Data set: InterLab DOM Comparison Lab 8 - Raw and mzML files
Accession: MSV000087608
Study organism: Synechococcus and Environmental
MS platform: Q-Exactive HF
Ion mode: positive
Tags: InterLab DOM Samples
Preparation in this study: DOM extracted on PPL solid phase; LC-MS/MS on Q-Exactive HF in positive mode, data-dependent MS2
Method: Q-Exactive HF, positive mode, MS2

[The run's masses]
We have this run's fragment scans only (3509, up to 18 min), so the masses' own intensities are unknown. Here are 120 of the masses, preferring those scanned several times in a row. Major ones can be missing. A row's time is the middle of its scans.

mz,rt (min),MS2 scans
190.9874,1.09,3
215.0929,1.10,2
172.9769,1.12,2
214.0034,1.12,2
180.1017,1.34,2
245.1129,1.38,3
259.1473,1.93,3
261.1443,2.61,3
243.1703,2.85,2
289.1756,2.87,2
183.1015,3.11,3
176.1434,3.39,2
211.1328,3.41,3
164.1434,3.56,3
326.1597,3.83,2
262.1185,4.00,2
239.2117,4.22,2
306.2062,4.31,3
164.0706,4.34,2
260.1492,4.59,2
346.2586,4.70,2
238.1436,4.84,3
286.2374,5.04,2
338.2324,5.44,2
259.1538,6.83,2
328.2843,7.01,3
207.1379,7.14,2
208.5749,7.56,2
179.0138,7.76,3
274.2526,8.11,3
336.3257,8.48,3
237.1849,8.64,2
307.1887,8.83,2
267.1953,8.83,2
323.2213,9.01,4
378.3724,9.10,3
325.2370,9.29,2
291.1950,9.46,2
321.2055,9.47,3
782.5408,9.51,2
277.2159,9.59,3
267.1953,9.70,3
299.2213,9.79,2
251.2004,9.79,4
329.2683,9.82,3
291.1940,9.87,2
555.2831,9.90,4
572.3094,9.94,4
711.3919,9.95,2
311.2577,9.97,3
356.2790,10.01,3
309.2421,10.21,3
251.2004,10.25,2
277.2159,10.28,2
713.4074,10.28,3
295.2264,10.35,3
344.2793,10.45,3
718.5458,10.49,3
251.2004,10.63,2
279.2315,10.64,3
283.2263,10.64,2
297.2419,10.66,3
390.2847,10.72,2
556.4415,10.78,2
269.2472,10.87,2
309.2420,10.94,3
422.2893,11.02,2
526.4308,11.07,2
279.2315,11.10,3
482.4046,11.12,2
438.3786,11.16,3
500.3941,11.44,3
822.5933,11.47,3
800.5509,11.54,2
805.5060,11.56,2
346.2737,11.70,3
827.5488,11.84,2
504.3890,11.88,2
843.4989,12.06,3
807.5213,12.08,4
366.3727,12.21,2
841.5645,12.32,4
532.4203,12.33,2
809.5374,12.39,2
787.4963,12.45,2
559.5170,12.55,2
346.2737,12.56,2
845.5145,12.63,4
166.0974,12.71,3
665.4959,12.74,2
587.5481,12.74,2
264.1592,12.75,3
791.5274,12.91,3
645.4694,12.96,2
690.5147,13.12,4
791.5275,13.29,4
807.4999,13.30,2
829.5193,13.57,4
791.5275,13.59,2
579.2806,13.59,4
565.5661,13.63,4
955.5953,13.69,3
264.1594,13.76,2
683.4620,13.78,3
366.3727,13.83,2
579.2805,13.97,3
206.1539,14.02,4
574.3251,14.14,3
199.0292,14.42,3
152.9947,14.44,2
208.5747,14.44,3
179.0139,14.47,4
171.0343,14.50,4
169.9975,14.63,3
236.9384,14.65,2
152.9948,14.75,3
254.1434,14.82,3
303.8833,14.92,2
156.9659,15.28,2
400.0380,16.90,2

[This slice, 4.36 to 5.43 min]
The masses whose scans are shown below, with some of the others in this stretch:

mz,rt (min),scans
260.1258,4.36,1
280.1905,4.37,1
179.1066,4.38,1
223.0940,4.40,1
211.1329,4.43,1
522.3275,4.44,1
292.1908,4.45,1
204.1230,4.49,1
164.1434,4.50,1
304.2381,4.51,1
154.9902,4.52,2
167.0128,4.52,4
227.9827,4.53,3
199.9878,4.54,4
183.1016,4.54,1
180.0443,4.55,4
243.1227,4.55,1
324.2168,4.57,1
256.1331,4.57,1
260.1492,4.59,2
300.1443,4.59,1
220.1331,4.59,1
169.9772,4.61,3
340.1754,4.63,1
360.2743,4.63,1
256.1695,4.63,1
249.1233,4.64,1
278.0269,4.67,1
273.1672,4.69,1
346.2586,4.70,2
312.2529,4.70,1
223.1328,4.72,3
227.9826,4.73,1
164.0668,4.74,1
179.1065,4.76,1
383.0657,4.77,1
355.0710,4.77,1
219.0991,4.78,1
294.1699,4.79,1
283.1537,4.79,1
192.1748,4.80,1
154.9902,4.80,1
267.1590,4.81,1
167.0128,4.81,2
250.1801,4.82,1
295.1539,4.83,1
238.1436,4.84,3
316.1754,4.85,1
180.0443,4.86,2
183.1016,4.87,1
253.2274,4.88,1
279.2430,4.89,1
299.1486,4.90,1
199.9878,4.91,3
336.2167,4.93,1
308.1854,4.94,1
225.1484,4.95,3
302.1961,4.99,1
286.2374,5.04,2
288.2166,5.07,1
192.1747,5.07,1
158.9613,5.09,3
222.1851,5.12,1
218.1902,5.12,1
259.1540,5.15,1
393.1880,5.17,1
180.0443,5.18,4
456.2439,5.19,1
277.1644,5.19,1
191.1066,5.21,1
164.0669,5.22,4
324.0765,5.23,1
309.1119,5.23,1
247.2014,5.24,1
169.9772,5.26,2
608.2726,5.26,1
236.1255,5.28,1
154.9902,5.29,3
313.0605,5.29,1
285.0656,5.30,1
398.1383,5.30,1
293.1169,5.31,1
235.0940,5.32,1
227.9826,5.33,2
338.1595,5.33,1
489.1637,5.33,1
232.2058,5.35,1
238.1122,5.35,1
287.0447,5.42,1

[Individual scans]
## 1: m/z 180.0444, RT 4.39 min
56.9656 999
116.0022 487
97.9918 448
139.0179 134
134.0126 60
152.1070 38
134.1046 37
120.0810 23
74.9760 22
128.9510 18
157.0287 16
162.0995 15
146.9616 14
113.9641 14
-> Likely calcium adduct ion: CaC6H10N3O+. Confidence 0.94.

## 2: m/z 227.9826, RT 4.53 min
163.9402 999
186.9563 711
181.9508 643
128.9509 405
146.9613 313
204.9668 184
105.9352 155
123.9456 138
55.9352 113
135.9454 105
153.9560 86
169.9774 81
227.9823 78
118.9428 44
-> Reads as inorganic or metal-containing ion. Confidence 0.80.

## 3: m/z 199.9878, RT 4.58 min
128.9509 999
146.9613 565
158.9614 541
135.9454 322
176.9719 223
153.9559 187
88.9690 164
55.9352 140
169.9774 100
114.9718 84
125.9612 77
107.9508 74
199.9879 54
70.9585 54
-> Reads as inorganic or metal-containing ion. Confidence 0.80.

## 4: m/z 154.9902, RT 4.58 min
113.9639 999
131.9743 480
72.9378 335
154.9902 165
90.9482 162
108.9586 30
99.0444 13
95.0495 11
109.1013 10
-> Reads as inorganic or metal-containing ion. Confidence 0.80.

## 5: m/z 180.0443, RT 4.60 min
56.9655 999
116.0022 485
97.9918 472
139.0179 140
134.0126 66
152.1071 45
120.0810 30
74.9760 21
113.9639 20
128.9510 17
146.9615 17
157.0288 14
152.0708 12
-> Likely calcium adduct ion: CaC6H10N3O+. Confidence 0.94.

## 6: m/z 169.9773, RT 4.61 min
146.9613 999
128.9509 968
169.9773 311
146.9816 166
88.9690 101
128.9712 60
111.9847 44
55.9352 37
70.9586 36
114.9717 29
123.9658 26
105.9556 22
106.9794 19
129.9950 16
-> Reads as inorganic or metal-containing ion. Confidence 0.80.

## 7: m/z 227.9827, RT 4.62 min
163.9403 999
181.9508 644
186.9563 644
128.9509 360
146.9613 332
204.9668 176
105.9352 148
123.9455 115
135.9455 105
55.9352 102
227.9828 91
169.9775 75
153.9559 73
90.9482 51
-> Reads as inorganic or metal-containing ion. Confidence 0.80.

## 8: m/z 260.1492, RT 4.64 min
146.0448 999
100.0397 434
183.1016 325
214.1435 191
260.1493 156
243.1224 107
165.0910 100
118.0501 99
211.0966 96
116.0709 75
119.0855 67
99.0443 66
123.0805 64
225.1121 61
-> C12H22NO5+; most likely C12H21NO5 as [M+H]+. No structure assigned. Confidence 0.73. Class: Carboxylic acids and derivatives.
Assigned peaks:
- m/z 99.0443 C5H7O2+
- m/z 100.0397 C4H6NO2+
- m/z 116.0709 C5H10NO2+
- m/z 118.0501 C4H8NO3+
- m/z 119.0855 C9H11+
- m/z 123.0805 C8H11O+
- m/z 146.0448 C5H8NO4+
- m/z 165.0910 C10H13O2+
- m/z 183.1016 C10H15O3+ loss of C2H7NO2
- m/z 211.0966 C11H15O4+
- m/z 214.1435 C11H20NO3+ loss of CH2O2
- m/z 225.1121 C12H17O4+ loss of H2O + NH3
- m/z 243.1224 C12H19O5+ loss of NH3
- m/z 260.1493 C12H22NO5+ (precursor)

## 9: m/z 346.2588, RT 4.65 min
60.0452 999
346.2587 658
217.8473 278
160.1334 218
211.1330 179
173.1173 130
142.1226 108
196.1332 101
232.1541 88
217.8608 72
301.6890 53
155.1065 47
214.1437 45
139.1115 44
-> Best ion formula, uncertain: C18H36NO5+. A better scan would help confirm this. Confidence 0.80.
Assigned peaks:
- m/z 60.0452 C2H6NO+
- m/z 139.1115 C9H15O+
- m/z 142.1226 C8H16NO+
- m/z 155.1065 C9H15O2+
- m/z 160.1334 C8H18NO2+
- m/z 173.1173 C9H17O3+
- m/z 214.1437 C11H20NO3+
- m/z 232.1541 C11H22NO4+
- m/z 346.2587 C18H36NO5+ (precursor)

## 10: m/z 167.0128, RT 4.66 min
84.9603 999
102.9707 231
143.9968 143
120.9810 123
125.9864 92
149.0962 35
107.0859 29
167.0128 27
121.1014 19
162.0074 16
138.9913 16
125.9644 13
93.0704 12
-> Reads as inorganic or metal-containing ion. Confidence 0.80.

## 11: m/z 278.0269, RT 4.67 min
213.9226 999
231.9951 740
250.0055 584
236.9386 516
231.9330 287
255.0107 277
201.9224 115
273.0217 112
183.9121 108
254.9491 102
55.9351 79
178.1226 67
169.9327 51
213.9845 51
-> Reads as inorganic or metal-containing ion. Confidence 0.80.

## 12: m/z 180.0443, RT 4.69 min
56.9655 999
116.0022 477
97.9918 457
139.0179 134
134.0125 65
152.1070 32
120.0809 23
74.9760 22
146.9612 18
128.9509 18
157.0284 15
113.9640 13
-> Likely calcium adduct ion: CaC6H10N3O+. Confidence 0.94.

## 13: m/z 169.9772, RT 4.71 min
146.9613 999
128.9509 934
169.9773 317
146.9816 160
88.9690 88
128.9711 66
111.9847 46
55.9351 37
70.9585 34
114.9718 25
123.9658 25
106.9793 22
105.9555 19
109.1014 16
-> Reads as inorganic or metal-containing ion. Confidence 0.80.

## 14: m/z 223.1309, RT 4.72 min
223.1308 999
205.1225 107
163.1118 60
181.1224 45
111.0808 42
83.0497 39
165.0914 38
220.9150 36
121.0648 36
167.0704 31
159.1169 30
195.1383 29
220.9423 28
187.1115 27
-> Neutral losses: 2 H2O to 187.1115. Low-mass fragments fit 165.0914 C10H13O2+, 163.1118 C11H15O+, 159.1169 C12H15+, 121.0648 C8H9O+, 111.0808 C7H11O+, 83.0497 C5H7O+. No formula scored well. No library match.

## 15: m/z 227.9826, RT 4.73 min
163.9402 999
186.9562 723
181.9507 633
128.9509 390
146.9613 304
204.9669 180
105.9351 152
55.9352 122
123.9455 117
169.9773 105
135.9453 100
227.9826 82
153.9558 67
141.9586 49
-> Reads as inorganic or metal-containing ion. Confidence 0.80.

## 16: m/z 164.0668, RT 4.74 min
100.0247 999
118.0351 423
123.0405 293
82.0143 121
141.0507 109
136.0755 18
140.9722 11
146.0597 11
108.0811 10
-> Likely magnesium adduct ion: MgC6H10N3O+. Confidence 0.56.

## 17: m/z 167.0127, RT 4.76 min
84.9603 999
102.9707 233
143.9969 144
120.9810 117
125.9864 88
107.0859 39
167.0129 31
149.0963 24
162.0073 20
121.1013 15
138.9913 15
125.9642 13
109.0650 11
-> Reads as inorganic or metal-containing ion. Confidence 0.80.

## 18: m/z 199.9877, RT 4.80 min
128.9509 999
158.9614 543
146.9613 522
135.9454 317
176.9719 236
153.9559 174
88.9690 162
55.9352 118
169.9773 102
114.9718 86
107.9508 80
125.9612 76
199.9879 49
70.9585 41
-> Reads as inorganic or metal-containing ion. Confidence 0.80.

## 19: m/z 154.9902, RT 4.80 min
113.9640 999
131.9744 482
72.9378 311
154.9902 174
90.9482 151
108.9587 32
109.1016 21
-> Reads as inorganic or metal-containing ion. Confidence 0.80.

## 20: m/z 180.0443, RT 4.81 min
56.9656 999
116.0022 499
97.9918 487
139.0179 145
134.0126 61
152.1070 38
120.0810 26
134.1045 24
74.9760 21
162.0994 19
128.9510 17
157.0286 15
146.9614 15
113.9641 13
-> Likely calcium adduct ion: CaC6H10N3O+. Confidence 0.90.

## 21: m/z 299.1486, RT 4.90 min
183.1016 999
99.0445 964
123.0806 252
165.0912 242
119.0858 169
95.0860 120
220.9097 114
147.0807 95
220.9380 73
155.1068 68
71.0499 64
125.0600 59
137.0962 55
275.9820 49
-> C15H23O6+; most likely C15H22O6 as [M+H]+. No structure assigned. Confidence 0.90.
Assigned peaks:
- m/z 71.0499 C4H7O+
- m/z 95.0860 C7H11+
- m/z 99.0445 C5H7O2+
- m/z 119.0858 C9H11+
- m/z 123.0806 C8H11O+
- m/z 125.0600 C7H9O2+
- m/z 137.0962 C9H13O+
- m/z 147.0807 C10H11O+
- m/z 155.1068 C9H15O2+
- m/z 165.0912 C10H13O2+
- m/z 183.1016 C10H15O3+

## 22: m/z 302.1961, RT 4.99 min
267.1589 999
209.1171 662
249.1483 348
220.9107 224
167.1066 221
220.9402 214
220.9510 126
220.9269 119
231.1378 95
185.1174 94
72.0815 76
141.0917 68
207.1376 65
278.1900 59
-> Composition C15H28NO5+; not identified further. Confidence 0.95.
Assigned peaks:
- m/z 72.0815 C4H10N+
- m/z 141.0917 C8H13O2+
- m/z 167.1066 C10H15O2+
- m/z 185.1174 C10H17O3+
- m/z 207.1376 C13H19O2+
- m/z 209.1171 C12H17O3+
- m/z 231.1378 C15H19O2+
- m/z 249.1483 C15H21O3+ loss of 2 H2O + NH3
- m/z 267.1589 C15H23O4+ loss of H2O + NH3

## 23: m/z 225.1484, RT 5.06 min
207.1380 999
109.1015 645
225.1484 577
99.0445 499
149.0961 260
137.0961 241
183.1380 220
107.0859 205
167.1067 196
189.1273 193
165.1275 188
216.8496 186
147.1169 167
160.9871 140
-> Composition C13H21O3+; not identified further. Confidence 1.00.
Assigned peaks:
- m/z 99.0445 C5H7O2+
- m/z 107.0859 C8H11+
- m/z 109.1015 C8H13+
- m/z 137.0961 C9H13O+ loss of C4H8O2
- m/z 147.1169 C11H15+ loss of C2H6O3
- m/z 149.0961 C10H13O+ loss of C3H8O2
- m/z 165.1275 C11H17O+ loss of C2H4O2
- m/z 167.1067 C10H15O2+ loss of C3H6O
- m/z 183.1380 C11H19O2+ loss of C2H2O
- m/z 189.1273 C13H17O+ loss of 2 H2O
- m/z 207.1380 C13H19O2+ loss of H2O
- m/z 225.1484 C13H21O3+ (precursor)

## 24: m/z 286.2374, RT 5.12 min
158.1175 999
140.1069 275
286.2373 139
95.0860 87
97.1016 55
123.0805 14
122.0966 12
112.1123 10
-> C16H32NO3+; most likely C16H31NO3 as [M+H]+. No structure assigned. Confidence 0.76.
Assigned peaks:
- m/z 95.0860 C7H11+
- m/z 97.1016 C7H13+
- m/z 140.1069 C8H14NO+
- m/z 158.1175 C8H16NO2+
- m/z 286.2373 C16H32NO3+ (precursor)

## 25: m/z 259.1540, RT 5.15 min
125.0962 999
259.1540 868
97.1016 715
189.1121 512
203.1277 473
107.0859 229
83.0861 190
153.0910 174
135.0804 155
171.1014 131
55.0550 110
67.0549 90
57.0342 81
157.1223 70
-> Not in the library, but it fragments like Diethyl 2-methyl-3-oxosuccinate (CCOC(=O)C(=O)C(C)C(=O)OCC) offset by +56.0626 = +C4H8. So [M+H]+ of C13H22O5. Treat the relationship as a lead only.
Assigned peaks:
- m/z 55.0550 C4H7+
- m/z 57.0342 C3H5O+
- m/z 67.0549 C5H7+
- m/z 83.0861 C6H11+
- m/z 97.1016 C7H13+
- m/z 107.0859 C8H11+
- m/z 125.0962 C8H13O+
- m/z 135.0804 C9H11O+
- m/z 153.0910 C9H13O2+
- m/z 157.1223 C9H17O2+
- m/z 203.1277 C10H19O4+ loss of C3H4O
- m/z 259.1540 C13H23O5+ (precursor)

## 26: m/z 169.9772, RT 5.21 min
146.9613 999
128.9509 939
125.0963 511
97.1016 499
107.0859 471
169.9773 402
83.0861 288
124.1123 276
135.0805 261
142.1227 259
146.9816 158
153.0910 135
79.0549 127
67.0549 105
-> Reads as inorganic or metal-containing ion. A better scan would help confirm this. Confidence 0.78.

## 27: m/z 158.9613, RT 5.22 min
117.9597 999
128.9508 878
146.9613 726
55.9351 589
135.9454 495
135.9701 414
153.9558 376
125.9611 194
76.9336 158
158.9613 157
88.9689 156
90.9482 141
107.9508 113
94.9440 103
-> Reads as salt cluster ion. Confidence 0.80.

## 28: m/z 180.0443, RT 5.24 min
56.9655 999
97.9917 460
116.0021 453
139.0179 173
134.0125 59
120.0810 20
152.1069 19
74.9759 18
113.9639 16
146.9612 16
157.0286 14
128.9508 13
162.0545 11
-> Likely calcium adduct ion: CaC6H10N3O+. Confidence 0.94.

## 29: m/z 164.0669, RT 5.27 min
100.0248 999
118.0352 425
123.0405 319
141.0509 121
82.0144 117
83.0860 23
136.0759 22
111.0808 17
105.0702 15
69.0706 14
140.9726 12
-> Likely magnesium adduct ion: MgC6H10N3O+. Confidence 0.56.

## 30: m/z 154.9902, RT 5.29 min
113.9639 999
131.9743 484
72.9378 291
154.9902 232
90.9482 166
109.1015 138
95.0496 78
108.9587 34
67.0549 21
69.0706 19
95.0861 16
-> Reads as inorganic or metal-containing ion. Confidence 0.80.

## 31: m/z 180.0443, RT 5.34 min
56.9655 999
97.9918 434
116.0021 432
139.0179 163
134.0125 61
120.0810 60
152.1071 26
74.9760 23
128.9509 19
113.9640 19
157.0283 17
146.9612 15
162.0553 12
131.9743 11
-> Likely calcium adduct ion: CaC6H10N3O+. Confidence 0.94.

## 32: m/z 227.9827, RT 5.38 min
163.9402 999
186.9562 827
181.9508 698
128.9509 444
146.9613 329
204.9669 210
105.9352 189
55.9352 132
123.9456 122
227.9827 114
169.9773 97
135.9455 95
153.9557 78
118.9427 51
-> Reads as inorganic or metal-containing ion. Confidence 0.80.

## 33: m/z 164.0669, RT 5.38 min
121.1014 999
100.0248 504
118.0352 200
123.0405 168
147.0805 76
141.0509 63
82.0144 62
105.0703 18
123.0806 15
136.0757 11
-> No formula scored well. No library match.

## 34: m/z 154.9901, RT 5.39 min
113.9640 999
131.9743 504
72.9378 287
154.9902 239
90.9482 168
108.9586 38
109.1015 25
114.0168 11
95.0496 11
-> Reads as inorganic or metal-containing ion. Confidence 0.80.

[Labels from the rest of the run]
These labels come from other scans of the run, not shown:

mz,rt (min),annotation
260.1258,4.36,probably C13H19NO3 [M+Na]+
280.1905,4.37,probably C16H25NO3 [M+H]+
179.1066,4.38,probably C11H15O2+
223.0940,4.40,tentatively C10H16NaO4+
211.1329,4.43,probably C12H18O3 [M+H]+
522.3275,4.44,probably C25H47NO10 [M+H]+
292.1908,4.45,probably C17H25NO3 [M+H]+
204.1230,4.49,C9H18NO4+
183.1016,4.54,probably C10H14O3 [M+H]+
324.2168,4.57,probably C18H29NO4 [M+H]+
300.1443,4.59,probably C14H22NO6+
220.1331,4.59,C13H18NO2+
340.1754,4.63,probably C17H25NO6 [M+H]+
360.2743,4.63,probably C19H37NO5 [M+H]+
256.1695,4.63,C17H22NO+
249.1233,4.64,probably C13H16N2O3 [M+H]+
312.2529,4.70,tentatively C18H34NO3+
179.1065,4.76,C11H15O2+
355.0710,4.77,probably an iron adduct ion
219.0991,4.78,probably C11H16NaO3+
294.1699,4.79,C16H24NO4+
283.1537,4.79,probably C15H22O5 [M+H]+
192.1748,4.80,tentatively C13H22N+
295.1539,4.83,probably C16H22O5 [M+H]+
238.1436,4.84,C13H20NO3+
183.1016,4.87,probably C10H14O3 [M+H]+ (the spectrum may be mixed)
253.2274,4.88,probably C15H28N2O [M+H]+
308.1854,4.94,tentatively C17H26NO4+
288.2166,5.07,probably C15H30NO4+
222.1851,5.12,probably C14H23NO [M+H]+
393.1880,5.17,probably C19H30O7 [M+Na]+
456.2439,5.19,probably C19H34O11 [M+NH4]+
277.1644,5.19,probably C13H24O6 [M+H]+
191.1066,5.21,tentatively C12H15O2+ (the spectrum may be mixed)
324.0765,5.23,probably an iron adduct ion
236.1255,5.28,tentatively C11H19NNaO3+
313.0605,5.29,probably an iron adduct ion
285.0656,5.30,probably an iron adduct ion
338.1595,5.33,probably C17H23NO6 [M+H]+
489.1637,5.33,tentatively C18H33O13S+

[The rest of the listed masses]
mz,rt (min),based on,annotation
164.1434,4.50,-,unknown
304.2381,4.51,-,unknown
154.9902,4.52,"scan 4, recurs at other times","probably an inorganic or metal-containing ion (perhaps background, or a peak's tail)"
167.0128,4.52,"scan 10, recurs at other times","probably an inorganic or metal-containing ion (perhaps background, or a peak's tail)"
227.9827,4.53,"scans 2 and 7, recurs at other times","probably an inorganic or metal-containing ion (perhaps background, or a peak's tail)"
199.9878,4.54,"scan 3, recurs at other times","probably an inorganic or metal-containing ion (perhaps background, or a peak's tail)"
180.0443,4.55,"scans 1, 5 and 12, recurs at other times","probably a calcium adduct ion (perhaps background, or a peak's tail)"
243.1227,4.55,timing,probably [M+H-NH3]+ of the molecule that gives 260.1492 (C12H21NO5)
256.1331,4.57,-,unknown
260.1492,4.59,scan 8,probably C12H21NO5 [M+H]+
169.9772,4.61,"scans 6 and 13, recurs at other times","probably an inorganic or metal-containing ion (perhaps background, or a peak's tail)"
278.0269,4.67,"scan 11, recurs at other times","probably an inorganic or metal-containing ion (perhaps background, or a peak's tail)"
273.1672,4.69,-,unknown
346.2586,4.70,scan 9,tentatively C18H36NO5+
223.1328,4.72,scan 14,unknown
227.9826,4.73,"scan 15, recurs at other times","probably an inorganic or metal-containing ion (perhaps background, or a peak's tail)"
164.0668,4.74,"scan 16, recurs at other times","probably a magnesium adduct ion (perhaps background, or a peak's tail)"
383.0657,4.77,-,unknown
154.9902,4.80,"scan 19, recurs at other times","probably an inorganic or metal-containing ion (perhaps background, or a peak's tail)"
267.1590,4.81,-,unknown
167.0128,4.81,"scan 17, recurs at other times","probably an inorganic or metal-containing ion (perhaps background, or a peak's tail)"
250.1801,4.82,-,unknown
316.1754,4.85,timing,probably [M+NH4]+ of the molecule that gives 299.1486 (C15H22O6)
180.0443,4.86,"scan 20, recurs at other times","probably a calcium adduct ion (perhaps background, or a peak's tail)"
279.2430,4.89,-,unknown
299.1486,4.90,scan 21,probably C15H22O6 [M+H]+
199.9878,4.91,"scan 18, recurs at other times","probably an inorganic or metal-containing ion (perhaps background, or a peak's tail)"
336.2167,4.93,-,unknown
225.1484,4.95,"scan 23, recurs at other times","C13H21O3+ (perhaps background, or a peak's tail)"
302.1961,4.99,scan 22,C15H28NO5+
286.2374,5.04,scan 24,probably C16H31NO3 [M+H]+
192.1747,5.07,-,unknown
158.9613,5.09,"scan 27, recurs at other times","probably a salt cluster ion (perhaps background, or a peak's tail)"
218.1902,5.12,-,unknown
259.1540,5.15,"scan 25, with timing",probably [M+H-H2O]+ of the molecule that gives 277.1644 (C13H24O6)
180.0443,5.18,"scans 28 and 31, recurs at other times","probably a calcium adduct ion (perhaps background, or a peak's tail)"
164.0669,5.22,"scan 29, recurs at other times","probably a magnesium adduct ion (perhaps background, or a peak's tail)"
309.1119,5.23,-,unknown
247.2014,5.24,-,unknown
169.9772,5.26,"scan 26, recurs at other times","probably an inorganic or metal-containing ion (perhaps background, or a peak's tail)"
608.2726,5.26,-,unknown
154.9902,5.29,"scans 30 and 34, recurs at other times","probably an inorganic or metal-containing ion (perhaps background, or a peak's tail)"
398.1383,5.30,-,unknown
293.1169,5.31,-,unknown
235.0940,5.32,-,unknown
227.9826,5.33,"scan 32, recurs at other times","probably an inorganic or metal-containing ion (perhaps background, or a peak's tail)"
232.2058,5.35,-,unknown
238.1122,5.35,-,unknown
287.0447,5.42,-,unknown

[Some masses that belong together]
- At 4.59 min, 2 masses probably come from one molecule, C12H21NO5: 260.1492 [M+H]+ and 243.1227 [M+H-NH3]+.
- At 4.90 min, 2 masses probably come from one molecule, C15H22O6: 299.1486 [M+H]+ and 316.1754 [M+NH4]+.
- At 5.19 min, 2 masses probably come from one molecule, C13H24O6: 277.1644 [M+H]+ and 259.1540 [M+H-H2O]+.